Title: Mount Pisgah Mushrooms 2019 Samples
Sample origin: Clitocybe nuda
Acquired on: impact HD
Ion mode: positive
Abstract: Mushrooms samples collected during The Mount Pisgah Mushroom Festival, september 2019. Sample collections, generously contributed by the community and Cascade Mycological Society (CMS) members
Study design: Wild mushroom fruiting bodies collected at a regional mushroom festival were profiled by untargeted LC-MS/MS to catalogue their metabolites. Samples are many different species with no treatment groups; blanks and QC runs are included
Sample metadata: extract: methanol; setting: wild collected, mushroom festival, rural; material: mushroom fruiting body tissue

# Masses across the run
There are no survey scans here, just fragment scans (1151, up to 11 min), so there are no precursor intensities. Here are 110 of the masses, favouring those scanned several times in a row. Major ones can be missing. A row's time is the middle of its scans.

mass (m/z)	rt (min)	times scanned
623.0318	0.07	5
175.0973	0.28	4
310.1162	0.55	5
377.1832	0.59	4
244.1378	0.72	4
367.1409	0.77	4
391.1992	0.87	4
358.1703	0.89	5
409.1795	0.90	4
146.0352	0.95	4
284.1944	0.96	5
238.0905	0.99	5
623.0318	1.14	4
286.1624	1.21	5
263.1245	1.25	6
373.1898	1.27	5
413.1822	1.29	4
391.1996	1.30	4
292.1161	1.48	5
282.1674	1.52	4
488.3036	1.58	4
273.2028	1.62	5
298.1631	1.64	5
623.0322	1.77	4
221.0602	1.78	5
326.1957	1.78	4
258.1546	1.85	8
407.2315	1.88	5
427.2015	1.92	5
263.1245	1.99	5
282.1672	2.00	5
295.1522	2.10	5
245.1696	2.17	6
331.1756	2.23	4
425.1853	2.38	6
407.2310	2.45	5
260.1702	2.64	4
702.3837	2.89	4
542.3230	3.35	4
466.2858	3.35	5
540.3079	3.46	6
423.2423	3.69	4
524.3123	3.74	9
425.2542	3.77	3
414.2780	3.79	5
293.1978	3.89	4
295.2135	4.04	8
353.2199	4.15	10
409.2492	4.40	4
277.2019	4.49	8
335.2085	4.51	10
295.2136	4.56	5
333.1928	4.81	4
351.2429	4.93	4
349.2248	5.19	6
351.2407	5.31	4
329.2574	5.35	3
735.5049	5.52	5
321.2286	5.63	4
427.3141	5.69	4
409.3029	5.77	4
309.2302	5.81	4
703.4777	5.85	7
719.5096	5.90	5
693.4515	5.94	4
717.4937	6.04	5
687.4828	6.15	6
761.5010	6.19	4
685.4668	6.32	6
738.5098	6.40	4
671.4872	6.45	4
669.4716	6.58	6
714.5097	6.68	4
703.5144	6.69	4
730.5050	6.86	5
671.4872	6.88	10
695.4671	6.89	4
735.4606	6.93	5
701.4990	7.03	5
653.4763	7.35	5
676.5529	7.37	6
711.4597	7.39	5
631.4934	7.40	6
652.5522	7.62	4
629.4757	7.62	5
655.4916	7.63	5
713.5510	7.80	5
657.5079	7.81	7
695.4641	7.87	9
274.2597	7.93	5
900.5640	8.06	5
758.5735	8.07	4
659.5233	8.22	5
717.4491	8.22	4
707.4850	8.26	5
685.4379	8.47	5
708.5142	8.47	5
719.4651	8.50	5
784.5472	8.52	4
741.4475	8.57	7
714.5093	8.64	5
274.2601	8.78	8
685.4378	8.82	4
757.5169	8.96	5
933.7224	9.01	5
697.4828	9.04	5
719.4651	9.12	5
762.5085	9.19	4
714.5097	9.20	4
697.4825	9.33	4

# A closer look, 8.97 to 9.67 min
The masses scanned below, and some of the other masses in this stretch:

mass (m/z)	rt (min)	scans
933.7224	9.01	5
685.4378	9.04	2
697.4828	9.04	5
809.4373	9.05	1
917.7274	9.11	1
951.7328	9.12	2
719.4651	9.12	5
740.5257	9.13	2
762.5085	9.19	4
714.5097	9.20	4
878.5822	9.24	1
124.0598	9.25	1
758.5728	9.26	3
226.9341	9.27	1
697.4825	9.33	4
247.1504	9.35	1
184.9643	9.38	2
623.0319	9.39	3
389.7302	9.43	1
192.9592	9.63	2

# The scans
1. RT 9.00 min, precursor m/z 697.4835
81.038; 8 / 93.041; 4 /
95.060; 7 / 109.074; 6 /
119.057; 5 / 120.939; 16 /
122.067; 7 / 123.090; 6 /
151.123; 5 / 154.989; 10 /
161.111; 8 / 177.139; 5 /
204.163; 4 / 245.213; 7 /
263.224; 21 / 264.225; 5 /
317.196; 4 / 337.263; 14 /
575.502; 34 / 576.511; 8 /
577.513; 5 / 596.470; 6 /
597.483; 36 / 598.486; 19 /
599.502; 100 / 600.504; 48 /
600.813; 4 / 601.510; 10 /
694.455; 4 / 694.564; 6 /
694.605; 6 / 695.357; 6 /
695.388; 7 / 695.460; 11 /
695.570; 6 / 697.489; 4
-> Likely formula C39H69O8P ([M+H]+, ion C39H70O8P+).

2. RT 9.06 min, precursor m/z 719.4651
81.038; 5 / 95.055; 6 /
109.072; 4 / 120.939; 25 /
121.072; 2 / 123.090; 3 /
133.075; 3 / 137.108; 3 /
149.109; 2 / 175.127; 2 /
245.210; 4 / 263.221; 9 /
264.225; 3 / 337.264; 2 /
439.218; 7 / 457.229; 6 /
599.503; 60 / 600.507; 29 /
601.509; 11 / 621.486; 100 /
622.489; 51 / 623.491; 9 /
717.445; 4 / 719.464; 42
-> Appears at about the same time as scan 1, and the two masses fit one molecule, C39H69O8P, as [M+H]+ there and [M+Na]+ here. A weak lead: PA 36:4, C39H69O8P, [M+Na]+. (p = 0.51).
Fragment ions: 719.464 C39H69NaO8P+ (precursor) | 621.486 C39H66NaO4+ (loss of H3PO4) | 599.503 C37H68NaO4+ | 263.221 C14H31O4+

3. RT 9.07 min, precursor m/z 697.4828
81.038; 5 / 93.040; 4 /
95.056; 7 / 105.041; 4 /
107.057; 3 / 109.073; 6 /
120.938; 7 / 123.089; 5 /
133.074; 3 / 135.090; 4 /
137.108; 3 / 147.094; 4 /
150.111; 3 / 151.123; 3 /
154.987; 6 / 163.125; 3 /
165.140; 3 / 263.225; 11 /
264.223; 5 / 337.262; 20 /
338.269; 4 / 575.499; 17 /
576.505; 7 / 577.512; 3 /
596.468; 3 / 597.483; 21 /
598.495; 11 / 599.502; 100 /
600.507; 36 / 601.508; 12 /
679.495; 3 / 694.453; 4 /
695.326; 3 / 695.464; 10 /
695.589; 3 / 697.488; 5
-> Comes out with scan 2, and the two masses fit one molecule, C39H69O8P, as [M+Na]+ there and [M+H]+ here. So this ion is probably C39H70O8P+.

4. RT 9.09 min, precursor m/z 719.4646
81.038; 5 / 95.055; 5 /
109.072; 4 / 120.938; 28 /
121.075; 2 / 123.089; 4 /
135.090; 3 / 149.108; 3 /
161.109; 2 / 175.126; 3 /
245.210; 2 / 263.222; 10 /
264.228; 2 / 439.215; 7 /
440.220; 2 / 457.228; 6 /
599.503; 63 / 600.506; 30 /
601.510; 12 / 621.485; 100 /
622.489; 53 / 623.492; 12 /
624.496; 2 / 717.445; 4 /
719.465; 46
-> Comes out with scan 1, and the two masses fit one molecule, C39H69O8P, as [M+H]+ there and [M+Na]+ here. A weak lead: PA 36:4, C39H69O8P, [M+Na]+. (p = 0.51).
Fragment ions: 719.465 C39H69NaO8P+ (precursor) | 621.485 C39H66NaO4+ (loss of H3PO4) | 599.503 C37H68NaO4+ | 263.222 C14H31O4+

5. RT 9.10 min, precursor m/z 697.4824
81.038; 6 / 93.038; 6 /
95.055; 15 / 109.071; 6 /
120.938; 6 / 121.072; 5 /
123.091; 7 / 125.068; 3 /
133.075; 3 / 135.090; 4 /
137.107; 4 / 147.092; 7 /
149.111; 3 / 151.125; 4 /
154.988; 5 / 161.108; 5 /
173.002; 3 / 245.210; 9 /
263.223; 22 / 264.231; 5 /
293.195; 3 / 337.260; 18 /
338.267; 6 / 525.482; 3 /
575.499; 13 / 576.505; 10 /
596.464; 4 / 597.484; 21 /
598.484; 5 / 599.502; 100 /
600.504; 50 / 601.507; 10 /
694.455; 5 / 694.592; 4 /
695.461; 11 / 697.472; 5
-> Appears at about the same time as scan 2, and the two masses fit one molecule, C39H69O8P, as [M+Na]+ there and [M+H]+ here. The ion is then C39H70O8P+.

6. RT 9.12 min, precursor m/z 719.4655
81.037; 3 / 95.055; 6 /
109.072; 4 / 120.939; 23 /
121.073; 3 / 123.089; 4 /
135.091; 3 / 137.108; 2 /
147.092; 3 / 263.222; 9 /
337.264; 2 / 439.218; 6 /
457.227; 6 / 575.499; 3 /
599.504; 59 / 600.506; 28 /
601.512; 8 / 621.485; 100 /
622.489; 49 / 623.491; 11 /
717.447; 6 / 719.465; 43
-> Elutes with scan 1, and the two masses fit one molecule, C39H69O8P, as [M+H]+ there and [M+Na]+ here. A weak lead: PA 36:4, C39H69O8P, [M+Na]+. (p = 0.51).
Fragment ions: 719.465 C39H69NaO8P+ (precursor) | 621.485 C39H66NaO4+ (loss of H3PO4) | 599.504 C37H68NaO4+ | 263.222 C14H31O4+

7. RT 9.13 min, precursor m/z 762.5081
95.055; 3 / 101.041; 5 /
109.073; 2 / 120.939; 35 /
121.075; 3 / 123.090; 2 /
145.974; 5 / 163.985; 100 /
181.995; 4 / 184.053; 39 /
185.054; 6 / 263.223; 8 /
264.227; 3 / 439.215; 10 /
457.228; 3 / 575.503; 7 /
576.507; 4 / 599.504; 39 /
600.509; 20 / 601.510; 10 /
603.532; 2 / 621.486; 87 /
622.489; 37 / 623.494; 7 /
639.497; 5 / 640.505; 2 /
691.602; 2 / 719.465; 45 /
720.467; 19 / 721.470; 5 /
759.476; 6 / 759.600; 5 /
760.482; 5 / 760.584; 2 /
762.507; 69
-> Probably PE 36:4, C41H74NO8P, as [M+Na]+. This ion alone may not settle the call. (p = 0.85).
Fragment ions: 762.507 C41H74NNaO8P+ (precursor) | 719.465 C39H69NaO8P+ (loss of C2H5N) | 263.223 C14H31O4+

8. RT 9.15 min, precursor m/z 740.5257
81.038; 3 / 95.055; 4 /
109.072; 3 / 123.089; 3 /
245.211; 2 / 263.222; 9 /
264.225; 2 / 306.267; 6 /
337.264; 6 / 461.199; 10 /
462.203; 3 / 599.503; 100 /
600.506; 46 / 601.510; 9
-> Comes out with scan 7, and the two masses fit one molecule, C41H74NO8P, as [M+Na]+ there and [M+H]+ here. Fragments are those of a phosphatidylethanolamine. Mass fits PE 36:4, C41H74NO8P, as [M+H]+. Sum composition; the individual chains are not resolved.
Fragment ions: 599.503 C39H67O4+ | 263.222 C14H31O4+

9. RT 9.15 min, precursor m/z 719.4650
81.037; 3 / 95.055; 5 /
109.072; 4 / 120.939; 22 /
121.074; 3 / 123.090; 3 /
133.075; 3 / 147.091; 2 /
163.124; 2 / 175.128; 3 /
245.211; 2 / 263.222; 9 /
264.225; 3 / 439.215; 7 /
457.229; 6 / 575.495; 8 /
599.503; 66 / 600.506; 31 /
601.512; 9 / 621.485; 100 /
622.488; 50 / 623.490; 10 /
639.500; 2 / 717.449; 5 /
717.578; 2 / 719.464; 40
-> Comes out with scan 1, and the two masses fit one molecule, C39H69O8P, as [M+H]+ there and [M+Na]+ here. A weak lead: PA 36:4, C39H69O8P, [M+Na]+. (p = 0.51).
Fragment ions: 719.464 C39H69NaO8P+ (precursor) | 621.485 C39H66NaO4+ (loss of H3PO4) | 599.503 C37H68NaO4+ | 263.222 C14H31O4+

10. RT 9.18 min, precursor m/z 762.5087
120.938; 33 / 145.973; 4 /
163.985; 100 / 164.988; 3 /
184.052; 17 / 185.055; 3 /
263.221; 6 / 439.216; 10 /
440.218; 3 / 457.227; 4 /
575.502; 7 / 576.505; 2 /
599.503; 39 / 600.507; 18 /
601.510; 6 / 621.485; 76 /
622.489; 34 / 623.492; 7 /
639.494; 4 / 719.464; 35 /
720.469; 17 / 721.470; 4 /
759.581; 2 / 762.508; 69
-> Probably PE 36:4, C41H74NO8P, as [M+Na]+. This ion alone may not settle the call. (p = 0.81).
Fragment ions: 762.508 C41H74NNaO8P+ (precursor) | 719.464 C39H69NaO8P+ (loss of C2H5N) | 621.485 C39H66NaO4+ | 263.221 C14H31O4+

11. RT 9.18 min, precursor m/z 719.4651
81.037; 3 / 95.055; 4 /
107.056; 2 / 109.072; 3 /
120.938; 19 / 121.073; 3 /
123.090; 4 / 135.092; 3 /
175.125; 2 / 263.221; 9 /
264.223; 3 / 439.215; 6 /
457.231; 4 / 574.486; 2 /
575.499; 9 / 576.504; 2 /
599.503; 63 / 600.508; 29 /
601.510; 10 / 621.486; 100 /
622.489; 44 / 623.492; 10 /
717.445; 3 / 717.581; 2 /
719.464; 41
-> Comes out with scan 1, and the two masses fit one molecule, C39H69O8P, as [M+H]+ there and [M+Na]+ here. A weak lead: PA 36:4, C39H69O8P, [M+Na]+. (p = 0.51).
Fragment ions: 719.464 C39H69NaO8P+ (precursor) | 621.486 C39H66NaO4+ (loss of H3PO4) | 599.503 C37H68NaO4+ | 263.221 C14H31O4+

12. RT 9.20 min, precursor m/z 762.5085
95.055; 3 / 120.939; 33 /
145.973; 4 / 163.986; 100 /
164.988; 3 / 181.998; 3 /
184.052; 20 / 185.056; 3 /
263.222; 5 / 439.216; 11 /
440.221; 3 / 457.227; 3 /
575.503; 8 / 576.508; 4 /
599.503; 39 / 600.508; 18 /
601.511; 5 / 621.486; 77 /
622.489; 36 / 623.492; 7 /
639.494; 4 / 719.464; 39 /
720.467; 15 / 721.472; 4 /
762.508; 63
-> Best ion formula, uncertain: C41H74NNaO8P+. This ion alone may not settle the call.

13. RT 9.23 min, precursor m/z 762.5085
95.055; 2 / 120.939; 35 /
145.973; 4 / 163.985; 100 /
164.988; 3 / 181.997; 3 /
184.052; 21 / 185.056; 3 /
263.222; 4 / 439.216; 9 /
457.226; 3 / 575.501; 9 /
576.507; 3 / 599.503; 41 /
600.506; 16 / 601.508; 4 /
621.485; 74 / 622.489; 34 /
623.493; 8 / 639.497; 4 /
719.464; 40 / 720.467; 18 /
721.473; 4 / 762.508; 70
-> Best ion formula, uncertain: C43H73NO8P+.

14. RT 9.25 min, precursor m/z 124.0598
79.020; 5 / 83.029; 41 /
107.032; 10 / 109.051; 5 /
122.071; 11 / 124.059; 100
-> Best ion formula, uncertain: C2H7N5Na+. A better scan would help confirm this.

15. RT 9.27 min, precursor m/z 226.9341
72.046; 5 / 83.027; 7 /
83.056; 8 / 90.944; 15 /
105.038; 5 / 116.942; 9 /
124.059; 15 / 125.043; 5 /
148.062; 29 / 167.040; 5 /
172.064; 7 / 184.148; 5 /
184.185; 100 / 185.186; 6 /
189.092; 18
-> Likely inorganic or metal-containing ion. A better scan would help confirm this. (p = 0.75)

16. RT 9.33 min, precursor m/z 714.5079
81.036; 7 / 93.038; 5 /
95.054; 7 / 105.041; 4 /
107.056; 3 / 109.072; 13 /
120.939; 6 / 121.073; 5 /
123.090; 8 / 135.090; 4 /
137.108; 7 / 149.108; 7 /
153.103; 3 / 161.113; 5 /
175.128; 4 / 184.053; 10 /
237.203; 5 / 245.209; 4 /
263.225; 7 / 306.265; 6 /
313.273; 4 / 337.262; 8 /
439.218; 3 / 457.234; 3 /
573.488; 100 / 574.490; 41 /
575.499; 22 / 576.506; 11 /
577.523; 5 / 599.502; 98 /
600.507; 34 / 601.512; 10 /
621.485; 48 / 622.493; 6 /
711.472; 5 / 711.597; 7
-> [M+H]+ of PE 34:3, C39H72NO8P (rule-based lipid annotation).
Fragment ions: 621.485 C34H70O7P+ (loss of C5H3NO) | 573.488 C37H65O4+ | 306.265 C16H36NO4+

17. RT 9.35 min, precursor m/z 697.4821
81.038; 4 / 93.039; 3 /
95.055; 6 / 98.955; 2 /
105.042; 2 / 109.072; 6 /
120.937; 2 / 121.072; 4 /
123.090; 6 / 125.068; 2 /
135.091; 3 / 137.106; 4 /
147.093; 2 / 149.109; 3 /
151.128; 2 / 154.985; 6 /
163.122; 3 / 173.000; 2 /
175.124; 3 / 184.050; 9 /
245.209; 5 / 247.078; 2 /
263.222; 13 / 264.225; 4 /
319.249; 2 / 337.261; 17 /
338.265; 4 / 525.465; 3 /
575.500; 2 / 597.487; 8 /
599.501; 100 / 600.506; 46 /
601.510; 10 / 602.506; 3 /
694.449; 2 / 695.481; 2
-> Likely formula C39H69O8P ([M+H]+, ion C39H70O8P+). (p = 0.93). Likely class: Glycerophospholipids.
Fragment ions: 599.501 C39H67O4+ (loss of H3PO4) | 597.487 C39H65O4+ | 263.222 C14H31O4+

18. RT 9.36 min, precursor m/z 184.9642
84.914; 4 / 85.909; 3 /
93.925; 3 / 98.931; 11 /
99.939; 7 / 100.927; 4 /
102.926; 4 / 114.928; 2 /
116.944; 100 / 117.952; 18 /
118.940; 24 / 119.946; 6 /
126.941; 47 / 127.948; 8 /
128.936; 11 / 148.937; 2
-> Likely inorganic or metal-containing ion. (p = 0.80)

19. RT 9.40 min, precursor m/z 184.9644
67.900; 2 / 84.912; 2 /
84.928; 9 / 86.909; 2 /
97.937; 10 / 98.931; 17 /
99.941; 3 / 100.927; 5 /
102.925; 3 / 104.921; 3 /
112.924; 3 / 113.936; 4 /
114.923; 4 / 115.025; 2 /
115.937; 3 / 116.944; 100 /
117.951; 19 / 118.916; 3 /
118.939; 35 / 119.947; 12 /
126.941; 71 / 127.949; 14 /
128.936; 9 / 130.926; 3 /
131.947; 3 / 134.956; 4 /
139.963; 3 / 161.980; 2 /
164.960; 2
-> Likely inorganic or metal-containing ion. (p = 0.80)

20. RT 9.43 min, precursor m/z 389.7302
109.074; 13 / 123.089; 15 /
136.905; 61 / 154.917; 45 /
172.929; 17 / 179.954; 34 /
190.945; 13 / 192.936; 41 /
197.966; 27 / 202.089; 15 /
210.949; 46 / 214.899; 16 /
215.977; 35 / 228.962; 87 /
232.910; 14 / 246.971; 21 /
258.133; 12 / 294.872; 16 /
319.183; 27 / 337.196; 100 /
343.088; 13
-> Likely inorganic or metal-containing ion. (p = 0.80)

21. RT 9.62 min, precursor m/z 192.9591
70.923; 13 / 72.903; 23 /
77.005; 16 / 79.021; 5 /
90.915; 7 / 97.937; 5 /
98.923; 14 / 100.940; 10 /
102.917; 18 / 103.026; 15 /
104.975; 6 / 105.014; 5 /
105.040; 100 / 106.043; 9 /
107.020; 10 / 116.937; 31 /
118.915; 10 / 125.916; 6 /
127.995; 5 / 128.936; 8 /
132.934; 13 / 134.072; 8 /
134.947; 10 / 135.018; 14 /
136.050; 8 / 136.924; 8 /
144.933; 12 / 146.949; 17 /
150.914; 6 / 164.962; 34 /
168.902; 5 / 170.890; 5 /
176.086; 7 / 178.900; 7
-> Likely inorganic or metal-containing ion. (p = 0.80)

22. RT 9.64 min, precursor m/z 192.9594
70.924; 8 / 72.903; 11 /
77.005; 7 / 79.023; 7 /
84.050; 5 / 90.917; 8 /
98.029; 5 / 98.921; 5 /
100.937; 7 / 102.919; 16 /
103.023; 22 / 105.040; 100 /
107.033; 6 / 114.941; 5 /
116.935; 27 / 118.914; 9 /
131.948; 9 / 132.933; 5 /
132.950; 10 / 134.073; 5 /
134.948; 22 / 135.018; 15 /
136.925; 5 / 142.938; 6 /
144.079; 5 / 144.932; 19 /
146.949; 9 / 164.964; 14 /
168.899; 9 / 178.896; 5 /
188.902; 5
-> Likely inorganic or metal-containing ion. (p = 0.80)

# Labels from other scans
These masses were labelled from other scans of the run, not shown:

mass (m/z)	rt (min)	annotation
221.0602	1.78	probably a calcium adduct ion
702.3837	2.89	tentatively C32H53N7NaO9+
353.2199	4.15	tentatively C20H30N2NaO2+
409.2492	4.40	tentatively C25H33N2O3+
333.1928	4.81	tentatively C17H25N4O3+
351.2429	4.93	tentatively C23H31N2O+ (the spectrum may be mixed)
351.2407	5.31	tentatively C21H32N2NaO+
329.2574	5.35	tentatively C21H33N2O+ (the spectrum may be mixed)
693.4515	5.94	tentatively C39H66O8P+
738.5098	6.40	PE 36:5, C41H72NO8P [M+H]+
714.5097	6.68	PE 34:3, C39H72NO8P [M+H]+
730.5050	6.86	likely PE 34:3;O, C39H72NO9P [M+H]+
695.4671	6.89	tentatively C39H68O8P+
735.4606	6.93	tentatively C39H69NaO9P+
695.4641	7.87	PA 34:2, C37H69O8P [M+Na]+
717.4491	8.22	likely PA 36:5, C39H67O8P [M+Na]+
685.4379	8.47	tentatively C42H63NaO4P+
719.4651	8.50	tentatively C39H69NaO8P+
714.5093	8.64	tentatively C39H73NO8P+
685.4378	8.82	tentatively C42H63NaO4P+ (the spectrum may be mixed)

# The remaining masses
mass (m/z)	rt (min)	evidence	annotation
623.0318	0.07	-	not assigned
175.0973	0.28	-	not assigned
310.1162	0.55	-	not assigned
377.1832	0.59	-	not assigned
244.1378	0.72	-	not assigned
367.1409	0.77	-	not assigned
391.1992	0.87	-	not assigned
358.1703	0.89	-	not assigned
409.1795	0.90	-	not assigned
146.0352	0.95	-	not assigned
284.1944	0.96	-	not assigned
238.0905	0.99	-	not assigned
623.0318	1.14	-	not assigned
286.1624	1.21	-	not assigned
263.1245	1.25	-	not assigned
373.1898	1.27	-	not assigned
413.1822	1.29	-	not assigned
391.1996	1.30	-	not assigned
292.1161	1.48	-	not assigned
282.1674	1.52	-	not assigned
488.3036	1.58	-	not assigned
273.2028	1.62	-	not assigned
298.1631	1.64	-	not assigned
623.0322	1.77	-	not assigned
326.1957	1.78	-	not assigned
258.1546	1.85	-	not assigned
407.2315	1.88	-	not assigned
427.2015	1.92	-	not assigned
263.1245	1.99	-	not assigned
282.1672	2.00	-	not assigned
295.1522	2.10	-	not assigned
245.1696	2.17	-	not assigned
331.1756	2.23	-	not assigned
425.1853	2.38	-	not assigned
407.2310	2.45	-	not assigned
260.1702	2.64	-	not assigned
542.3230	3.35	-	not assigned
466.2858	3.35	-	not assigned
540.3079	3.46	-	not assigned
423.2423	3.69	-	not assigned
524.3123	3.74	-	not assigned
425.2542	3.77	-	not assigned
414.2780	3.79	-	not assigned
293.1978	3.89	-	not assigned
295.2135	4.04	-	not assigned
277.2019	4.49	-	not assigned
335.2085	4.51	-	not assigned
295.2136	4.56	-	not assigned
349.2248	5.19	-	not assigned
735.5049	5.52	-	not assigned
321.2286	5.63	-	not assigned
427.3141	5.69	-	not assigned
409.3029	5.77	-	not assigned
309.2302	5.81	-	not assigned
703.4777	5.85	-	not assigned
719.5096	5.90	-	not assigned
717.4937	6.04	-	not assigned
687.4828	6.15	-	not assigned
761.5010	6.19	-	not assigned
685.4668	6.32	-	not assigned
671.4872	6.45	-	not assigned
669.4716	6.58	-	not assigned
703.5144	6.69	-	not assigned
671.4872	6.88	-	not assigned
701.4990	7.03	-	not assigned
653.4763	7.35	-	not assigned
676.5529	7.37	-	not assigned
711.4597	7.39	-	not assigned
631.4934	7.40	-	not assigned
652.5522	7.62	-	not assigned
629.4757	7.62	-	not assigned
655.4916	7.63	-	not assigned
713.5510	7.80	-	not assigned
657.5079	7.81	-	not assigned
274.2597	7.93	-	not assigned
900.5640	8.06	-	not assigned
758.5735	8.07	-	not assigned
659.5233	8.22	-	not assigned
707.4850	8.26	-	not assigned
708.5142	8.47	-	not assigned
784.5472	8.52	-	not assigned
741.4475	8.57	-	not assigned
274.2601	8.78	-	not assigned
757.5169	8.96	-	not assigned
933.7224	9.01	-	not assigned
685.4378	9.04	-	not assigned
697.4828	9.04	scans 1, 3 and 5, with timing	probably [M+H]+ of the molecule that gives 719.4651 (tentatively PA 36:4)
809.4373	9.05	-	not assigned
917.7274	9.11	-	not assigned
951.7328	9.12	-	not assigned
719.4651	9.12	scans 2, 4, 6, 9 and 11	tentatively PA 36:4, C39H69O8P [M+Na]+
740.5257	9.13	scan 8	PE 36:4, C41H74NO8P [M+H]+
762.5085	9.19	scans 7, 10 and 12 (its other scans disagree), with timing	probably [M+Na]+ of the molecule that gives 740.5257 (PE 36:4)
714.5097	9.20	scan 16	PE 34:3, C39H72NO8P [M+H]+
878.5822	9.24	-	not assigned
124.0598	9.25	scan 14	tentatively C2H7N5Na+
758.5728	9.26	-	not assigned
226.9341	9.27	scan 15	probably an inorganic or metal-containing ion
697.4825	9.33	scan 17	probably C39H69O8P [M+H]+
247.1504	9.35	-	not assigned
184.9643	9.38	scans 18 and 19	probably an inorganic or metal-containing ion
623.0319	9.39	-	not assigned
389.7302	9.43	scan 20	probably an inorganic or metal-containing ion
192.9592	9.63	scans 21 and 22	probably an inorganic or metal-containing ion

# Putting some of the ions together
- At 9.12 min, 2 masses probably come from one molecule, tentatively PA 36:4 (C39H69O8P): 719.4651 [M+Na]+ and 697.4828 [M+H]+.
- At 9.13 min, 2 masses probably come from one molecule, PE 36:4 (C41H74NO8P): 740.5257 [M+H]+ and 762.5085 [M+Na]+.